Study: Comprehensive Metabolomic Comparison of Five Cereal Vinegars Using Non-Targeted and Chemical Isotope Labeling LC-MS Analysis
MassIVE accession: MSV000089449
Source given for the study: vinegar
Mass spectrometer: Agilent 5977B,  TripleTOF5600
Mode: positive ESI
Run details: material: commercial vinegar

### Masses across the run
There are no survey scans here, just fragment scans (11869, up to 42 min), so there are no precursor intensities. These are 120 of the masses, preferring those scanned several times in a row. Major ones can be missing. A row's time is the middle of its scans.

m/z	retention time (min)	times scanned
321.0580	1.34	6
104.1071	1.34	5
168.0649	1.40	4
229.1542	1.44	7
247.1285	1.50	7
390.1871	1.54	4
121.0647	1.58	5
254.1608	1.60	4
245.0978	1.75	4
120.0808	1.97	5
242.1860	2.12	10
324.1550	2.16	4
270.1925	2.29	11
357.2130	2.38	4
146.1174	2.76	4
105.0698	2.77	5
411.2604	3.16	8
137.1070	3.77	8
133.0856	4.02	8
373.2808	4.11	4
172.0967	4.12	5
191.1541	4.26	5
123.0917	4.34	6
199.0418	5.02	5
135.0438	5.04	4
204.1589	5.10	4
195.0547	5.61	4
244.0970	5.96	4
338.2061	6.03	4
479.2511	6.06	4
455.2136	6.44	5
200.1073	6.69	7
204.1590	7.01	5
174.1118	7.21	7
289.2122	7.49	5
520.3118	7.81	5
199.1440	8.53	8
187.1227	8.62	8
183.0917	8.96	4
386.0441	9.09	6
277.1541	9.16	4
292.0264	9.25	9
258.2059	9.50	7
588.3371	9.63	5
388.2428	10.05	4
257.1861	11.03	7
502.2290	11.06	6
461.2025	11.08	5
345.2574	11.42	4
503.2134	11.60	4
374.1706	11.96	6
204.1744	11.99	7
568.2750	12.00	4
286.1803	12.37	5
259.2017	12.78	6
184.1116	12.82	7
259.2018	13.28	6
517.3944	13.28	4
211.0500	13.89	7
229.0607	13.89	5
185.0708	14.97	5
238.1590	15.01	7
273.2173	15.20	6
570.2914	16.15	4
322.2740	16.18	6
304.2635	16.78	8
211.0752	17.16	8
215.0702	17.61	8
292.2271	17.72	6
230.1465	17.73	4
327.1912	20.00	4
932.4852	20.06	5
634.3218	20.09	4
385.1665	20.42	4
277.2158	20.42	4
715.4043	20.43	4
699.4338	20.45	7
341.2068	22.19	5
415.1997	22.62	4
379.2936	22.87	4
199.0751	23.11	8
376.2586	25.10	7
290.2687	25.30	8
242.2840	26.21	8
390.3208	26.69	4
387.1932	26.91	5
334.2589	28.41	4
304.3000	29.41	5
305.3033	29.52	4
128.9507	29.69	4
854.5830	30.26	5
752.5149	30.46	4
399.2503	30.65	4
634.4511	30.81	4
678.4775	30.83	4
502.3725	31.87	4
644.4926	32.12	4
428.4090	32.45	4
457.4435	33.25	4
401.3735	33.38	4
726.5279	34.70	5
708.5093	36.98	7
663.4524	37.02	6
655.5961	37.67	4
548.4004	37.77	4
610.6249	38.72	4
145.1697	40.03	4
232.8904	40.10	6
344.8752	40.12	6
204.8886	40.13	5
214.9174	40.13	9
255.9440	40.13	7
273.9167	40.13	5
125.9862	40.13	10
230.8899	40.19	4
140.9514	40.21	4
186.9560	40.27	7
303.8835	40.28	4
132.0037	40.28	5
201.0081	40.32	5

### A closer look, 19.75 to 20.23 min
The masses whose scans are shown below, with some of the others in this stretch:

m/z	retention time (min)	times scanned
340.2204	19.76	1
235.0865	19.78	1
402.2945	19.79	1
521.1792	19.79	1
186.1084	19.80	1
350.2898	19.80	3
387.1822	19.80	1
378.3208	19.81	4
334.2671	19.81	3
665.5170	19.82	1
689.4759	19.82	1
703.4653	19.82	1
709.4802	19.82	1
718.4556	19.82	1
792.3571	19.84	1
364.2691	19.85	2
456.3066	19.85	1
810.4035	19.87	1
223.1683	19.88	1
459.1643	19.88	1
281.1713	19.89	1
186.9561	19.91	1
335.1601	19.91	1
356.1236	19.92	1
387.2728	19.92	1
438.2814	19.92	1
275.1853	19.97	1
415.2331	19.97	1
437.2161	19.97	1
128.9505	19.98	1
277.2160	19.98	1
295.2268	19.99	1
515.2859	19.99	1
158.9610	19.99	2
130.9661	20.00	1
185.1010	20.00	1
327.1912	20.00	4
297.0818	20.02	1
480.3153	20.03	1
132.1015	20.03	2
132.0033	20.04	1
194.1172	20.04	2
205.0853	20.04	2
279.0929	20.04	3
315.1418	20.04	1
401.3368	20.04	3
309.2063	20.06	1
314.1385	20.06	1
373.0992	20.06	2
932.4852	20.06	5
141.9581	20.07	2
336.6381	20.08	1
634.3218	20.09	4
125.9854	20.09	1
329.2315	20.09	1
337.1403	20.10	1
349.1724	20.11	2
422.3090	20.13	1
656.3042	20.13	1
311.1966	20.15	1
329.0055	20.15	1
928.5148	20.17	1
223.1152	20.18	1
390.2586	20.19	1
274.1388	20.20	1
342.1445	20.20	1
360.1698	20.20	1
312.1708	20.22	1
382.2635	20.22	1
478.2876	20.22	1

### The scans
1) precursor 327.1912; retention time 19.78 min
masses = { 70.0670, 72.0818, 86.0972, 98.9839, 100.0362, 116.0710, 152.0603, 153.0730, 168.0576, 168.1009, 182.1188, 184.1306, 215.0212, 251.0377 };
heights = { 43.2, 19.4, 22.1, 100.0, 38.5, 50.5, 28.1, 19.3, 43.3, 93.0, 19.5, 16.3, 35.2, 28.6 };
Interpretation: Fragments with one fitting formula: 116.0710 C5H10NO2+, 86.0972 C5H12N+, 72.0818 C4H10N+. Formula: undetermined. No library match.

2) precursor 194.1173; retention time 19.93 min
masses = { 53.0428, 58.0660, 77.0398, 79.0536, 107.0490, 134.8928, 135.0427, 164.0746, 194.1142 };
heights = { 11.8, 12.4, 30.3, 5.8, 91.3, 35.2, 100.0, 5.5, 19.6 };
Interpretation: Composition C11H16NO2+; not identified further.

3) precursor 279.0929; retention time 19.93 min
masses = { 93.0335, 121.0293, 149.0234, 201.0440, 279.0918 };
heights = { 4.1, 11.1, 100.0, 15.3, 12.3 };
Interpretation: Composition C18H16OP+; not identified further. Some main peaks are unassigned, so the spectrum may be mixed.

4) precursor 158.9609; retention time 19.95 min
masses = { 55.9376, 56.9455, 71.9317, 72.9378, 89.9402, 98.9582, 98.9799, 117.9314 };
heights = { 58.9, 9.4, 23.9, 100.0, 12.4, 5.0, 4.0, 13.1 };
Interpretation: Reads as inorganic or metal-containing ion.

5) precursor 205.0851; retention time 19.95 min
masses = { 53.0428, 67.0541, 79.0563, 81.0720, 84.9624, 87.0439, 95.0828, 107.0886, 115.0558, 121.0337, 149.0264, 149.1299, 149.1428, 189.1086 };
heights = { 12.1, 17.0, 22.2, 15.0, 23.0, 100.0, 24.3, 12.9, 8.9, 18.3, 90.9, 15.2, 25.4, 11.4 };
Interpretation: Fragments with one fitting formula: 87.0439 C4H7O2+, 67.0541 C5H7+. Formula: undetermined. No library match.

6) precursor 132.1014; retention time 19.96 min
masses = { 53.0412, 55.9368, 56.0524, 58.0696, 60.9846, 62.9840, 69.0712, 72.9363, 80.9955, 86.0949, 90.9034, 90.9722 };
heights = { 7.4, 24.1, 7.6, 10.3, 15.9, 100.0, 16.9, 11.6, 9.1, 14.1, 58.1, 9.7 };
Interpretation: Composition C6H14NO2+; not identified further. Some main peaks are unassigned, so the spectrum may be mixed.

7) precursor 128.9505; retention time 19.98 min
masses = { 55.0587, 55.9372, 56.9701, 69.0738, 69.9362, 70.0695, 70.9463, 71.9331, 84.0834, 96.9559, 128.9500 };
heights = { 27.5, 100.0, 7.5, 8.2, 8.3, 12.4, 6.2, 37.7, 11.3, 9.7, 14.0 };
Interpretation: Reads as inorganic or metal-containing ion.

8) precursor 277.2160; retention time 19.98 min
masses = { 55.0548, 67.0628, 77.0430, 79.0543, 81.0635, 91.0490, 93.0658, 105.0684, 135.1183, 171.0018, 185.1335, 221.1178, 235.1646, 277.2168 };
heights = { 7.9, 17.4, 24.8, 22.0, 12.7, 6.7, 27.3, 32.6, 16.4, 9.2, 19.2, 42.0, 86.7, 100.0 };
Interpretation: C18H29O2+; most likely C18H28O2 as [M+H]+. No structure assigned. Some main peaks are unassigned, so the spectrum may be mixed.

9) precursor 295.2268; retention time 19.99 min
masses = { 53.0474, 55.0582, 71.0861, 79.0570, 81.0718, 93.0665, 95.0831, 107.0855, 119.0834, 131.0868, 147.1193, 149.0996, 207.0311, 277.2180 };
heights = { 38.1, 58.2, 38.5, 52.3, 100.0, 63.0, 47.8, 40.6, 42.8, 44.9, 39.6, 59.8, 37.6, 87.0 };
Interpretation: Composition C18H31O3+; not identified further. Some main peaks are unassigned, so the spectrum may be mixed.

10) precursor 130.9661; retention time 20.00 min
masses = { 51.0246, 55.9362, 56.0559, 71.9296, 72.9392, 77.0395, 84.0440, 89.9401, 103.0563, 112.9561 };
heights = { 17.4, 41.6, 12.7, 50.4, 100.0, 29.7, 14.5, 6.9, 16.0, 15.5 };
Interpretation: Reads as inorganic or metal-containing ion.

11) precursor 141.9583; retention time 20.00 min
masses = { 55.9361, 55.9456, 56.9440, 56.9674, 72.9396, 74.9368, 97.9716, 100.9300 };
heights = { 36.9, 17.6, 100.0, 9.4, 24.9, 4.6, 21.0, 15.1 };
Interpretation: Reads as inorganic or metal-containing ion.

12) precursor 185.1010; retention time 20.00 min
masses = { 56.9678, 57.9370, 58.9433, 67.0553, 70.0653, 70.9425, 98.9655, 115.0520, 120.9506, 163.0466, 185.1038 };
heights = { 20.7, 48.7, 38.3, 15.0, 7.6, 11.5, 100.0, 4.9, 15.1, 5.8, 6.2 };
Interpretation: Fragments with one fitting formula: 67.0553 C5H7+. Formula: undetermined. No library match.

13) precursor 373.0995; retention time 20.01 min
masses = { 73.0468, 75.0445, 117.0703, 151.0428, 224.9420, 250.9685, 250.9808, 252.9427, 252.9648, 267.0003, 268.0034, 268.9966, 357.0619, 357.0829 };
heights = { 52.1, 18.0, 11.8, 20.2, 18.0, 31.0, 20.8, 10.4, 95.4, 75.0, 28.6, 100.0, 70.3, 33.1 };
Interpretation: Fragments with one fitting formula: 117.0703 C9H9+, 75.0445 C3H7O2+. Formula: undetermined. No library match.

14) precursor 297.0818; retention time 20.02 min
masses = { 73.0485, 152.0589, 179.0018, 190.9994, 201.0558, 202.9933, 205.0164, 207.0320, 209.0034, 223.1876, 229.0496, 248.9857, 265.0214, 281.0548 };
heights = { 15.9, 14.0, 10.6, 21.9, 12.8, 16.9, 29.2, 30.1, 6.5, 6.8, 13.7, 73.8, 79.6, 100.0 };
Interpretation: Reads as siloxane background ion.

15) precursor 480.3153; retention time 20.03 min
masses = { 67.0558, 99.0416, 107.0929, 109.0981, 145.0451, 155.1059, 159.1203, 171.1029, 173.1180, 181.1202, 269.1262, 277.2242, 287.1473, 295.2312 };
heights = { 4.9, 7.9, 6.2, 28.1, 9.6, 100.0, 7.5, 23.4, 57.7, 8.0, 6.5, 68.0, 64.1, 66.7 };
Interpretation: Composition C23H46NO9+; not identified further.
Peak assignments: m/z 155.1059 C9H15O2+; m/z 171.1029 C9H15O3+; m/z 173.1180 C9H17O3+

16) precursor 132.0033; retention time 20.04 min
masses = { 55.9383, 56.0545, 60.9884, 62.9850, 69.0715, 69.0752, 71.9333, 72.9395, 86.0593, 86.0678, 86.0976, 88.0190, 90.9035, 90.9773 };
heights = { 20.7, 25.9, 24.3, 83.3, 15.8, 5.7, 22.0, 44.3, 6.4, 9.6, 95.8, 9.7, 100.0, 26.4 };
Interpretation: Reads as inorganic or metal-containing ion.

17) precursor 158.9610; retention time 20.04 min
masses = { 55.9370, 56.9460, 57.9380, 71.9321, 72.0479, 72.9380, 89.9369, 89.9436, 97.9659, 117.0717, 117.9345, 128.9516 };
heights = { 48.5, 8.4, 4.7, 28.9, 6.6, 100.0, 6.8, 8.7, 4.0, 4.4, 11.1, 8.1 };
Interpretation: Reads as inorganic or metal-containing ion.

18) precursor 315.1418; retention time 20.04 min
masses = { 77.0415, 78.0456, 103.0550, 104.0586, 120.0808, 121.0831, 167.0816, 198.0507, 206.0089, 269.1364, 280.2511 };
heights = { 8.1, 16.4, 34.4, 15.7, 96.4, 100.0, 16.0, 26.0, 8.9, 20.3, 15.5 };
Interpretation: Composition C18H20NO4+; not identified further. The selected precursor is its M+1 isotope peak.

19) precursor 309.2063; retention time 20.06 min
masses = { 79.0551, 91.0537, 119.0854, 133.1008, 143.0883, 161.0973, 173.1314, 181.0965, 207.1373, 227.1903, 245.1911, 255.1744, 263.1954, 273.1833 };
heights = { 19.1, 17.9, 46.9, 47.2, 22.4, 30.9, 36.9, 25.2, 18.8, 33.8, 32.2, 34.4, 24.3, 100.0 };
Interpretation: Composition C18H29O4+; not identified further.
Peak assignments: m/z 79.0551 C6H7+; m/z 91.0537 C7H7+; m/z 119.0854 C9H11+; m/z 133.1008 C10H13+; m/z 161.0973 C11H13O+; m/z 173.1314 C13H17+; m/z 207.1373 C13H19O2+; m/z 245.1911 C17H25O+; m/z 255.1744 C18H23O+; m/z 273.1833 C18H25O2+

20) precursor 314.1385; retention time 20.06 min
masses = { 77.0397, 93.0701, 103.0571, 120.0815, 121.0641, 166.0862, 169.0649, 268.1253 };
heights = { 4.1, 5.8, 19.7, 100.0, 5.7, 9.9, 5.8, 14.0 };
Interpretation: C18H20NO4+; most likely C18H19NO4 as [M+H]+. No structure assigned. Likely class: Carboxylic acids and derivatives.
Peak assignments: m/z 77.0397 C6H5+; m/z 93.0701 C7H9+; m/z 120.0815 C8H10N+; m/z 121.0641 C8H9O+; m/z 166.0862 C9H12NO2+; m/z 169.0649 C12H9O+
Chance of each structure for C18H19NO4 [M+H]+: 0.14 O=C(NC(Cc1ccccc1)C(=O)O)C(O)Cc1ccccc1 (in silico); 0.05 O=C(O)C(Cc1ccccc1)NC1OC(=O)C2C3C=CC(C3)C12; 0.81 something else

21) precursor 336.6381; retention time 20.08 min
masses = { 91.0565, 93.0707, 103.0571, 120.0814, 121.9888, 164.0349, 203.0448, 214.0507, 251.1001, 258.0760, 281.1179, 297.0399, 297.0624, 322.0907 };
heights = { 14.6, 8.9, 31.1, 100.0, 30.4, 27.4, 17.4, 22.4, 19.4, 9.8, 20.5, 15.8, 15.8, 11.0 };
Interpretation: Fragments with one fitting formula: 120.0814 C8H10N+, 93.0707 C7H9+. Formula: undetermined. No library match.

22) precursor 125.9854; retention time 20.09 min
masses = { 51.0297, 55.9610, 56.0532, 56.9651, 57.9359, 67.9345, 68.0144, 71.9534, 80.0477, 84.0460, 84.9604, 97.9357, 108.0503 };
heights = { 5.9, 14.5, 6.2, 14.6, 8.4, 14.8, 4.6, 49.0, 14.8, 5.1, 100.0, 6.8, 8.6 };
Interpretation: Reads as inorganic or metal-containing ion.

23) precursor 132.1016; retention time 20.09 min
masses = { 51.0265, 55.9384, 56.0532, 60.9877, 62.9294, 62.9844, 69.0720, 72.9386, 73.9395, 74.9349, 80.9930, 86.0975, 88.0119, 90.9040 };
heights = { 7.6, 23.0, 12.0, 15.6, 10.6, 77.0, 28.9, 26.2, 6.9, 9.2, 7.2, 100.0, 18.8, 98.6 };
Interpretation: Tentatively Isoleucine, CCC(C)C(N)C(=O)O or a related isomer (C6H13NO2, [M+H]+). Some main peaks are unassigned, so the spectrum may be mixed.

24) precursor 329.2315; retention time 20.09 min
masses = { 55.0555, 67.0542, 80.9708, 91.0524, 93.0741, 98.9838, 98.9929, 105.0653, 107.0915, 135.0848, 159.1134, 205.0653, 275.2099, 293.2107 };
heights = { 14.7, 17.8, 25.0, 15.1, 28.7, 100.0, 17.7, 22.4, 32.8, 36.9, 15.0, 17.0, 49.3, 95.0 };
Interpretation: Losses from the precursor: 2 H2O to 293.2107. Fragments with one fitting formula: 105.0653 C3H9N2O2+, 67.0542 C5H7+, 55.0555 C4H7+. Formula: undetermined. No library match.

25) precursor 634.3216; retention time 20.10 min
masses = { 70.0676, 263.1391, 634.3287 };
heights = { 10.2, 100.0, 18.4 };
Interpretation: Tentative composition C34H44N5O7+.
Peak assignments: m/z 263.1391 C14H19N2O3+; m/z 634.3287 C34H44N5O7+ precursor

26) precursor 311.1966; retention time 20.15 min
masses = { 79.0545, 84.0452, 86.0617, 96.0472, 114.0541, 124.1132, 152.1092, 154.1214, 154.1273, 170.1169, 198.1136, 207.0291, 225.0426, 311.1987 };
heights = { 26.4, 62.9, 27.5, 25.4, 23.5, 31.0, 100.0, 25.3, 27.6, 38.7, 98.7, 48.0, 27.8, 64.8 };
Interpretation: Fragments with one fitting formula: 124.1132 C8H14N+, 84.0452 C4H6NO+, 79.0545 C6H7+. Formula: undetermined. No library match.

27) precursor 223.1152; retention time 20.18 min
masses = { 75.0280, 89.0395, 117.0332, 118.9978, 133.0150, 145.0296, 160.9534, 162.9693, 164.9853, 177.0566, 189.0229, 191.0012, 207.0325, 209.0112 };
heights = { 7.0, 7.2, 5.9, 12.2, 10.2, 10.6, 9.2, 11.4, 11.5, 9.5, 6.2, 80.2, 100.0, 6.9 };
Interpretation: Reads as siloxane background ion.

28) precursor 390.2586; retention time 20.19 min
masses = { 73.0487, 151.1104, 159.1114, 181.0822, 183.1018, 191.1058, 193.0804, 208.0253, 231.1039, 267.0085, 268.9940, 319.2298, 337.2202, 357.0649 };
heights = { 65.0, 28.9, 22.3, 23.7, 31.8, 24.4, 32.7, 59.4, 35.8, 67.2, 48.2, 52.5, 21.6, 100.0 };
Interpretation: Formula: undetermined. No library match.

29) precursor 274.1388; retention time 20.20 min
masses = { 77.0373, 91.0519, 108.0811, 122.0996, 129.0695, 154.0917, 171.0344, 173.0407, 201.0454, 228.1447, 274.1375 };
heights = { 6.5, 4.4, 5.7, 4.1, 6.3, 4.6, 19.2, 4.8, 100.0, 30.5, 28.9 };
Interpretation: Fragments with one fitting formula: 129.0695 C10H9+, 108.0811 C7H10N+. Formula: undetermined. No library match.

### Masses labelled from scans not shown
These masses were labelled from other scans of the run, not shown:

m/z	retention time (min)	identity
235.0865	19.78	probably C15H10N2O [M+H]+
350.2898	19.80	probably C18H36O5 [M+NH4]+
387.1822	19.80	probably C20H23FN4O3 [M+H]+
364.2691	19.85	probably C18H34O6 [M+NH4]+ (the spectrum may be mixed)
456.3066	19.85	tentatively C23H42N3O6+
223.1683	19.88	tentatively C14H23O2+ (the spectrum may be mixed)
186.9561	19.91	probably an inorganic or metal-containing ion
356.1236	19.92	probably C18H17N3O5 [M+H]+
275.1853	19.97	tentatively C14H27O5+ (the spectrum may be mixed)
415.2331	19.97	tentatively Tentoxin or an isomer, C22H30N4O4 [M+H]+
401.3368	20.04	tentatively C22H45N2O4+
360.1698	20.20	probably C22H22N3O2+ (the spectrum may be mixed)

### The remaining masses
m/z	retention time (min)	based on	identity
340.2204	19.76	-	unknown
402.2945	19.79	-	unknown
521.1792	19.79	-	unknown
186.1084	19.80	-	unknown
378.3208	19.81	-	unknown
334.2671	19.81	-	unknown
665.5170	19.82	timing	probably [2M+H]+ of the molecule that gives 350.2898 (C18H36O5)
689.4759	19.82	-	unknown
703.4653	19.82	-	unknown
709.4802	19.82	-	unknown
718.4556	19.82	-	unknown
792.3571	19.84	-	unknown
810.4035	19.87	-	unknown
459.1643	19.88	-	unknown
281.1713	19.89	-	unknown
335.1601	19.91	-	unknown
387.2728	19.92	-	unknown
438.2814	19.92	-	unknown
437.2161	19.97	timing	probably [M+Na]+ of the molecule that gives 415.2331 (tentatively Tentoxin or an isomer)
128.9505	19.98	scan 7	probably an inorganic or metal-containing ion
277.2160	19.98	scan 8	probably C18H28O2 [M+H]+ (the spectrum may be mixed)
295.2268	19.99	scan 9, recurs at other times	probably C18H31O3+ (the spectrum may be mixed) (perhaps background, or a peak's tail)
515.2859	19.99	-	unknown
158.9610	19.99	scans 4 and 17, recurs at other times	probably an inorganic or metal-containing ion (perhaps background, or a peak's tail)
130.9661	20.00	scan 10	probably an inorganic or metal-containing ion
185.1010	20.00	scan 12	unknown
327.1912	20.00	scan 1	unknown
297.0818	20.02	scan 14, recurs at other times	probably a siloxane background ion (perhaps background, or a peak's tail)
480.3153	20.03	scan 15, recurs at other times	C23H46NO9+ (perhaps background, or a peak's tail)
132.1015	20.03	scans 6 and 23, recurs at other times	tentatively Isoleucine or an isomer, C6H13NO2 [M+H]+ (the spectrum may be mixed) (perhaps background, or a peak's tail)
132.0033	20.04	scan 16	probably an inorganic or metal-containing ion
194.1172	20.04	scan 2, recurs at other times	probably C11H16NO2+ (perhaps background, or a peak's tail)
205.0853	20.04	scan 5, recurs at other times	unknown (perhaps background, or a peak's tail)
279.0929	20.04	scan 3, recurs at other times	probably C18H16OP+ (the spectrum may be mixed) (perhaps background, or a peak's tail)
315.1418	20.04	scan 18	perhaps an isotope peak of C18H20NO4+
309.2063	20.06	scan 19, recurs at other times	C18H29O4+ (perhaps background, or a peak's tail)
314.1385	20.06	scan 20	probably C18H19NO4 [M+H]+
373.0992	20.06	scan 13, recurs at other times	unknown (perhaps background, or a peak's tail)
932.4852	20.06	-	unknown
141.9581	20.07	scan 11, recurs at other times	probably an inorganic or metal-containing ion (perhaps background, or a peak's tail)
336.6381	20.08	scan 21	unknown
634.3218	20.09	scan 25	tentatively C34H44N5O7+
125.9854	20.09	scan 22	probably an inorganic or metal-containing ion
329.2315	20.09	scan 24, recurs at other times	unknown (perhaps background, or a peak's tail)
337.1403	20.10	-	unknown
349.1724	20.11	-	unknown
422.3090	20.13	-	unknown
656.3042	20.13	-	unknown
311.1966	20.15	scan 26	unknown
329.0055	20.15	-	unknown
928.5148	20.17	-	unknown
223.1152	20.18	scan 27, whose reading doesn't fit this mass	unknown
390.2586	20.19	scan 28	unknown
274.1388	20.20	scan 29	unknown
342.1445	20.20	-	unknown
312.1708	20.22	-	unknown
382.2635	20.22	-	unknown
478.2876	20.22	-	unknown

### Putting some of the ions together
- At 19.80 min, 2 masses probably come from one molecule, C18H36O5: 350.2898 [M+NH4]+ and 665.5170 [2M+H]+.
- At 19.97 min, 2 masses probably come from one molecule, tentatively Tentoxin or an isomer (C22H30N4O4): 415.2331 [M+H]+ and 437.2161 [M+Na]+.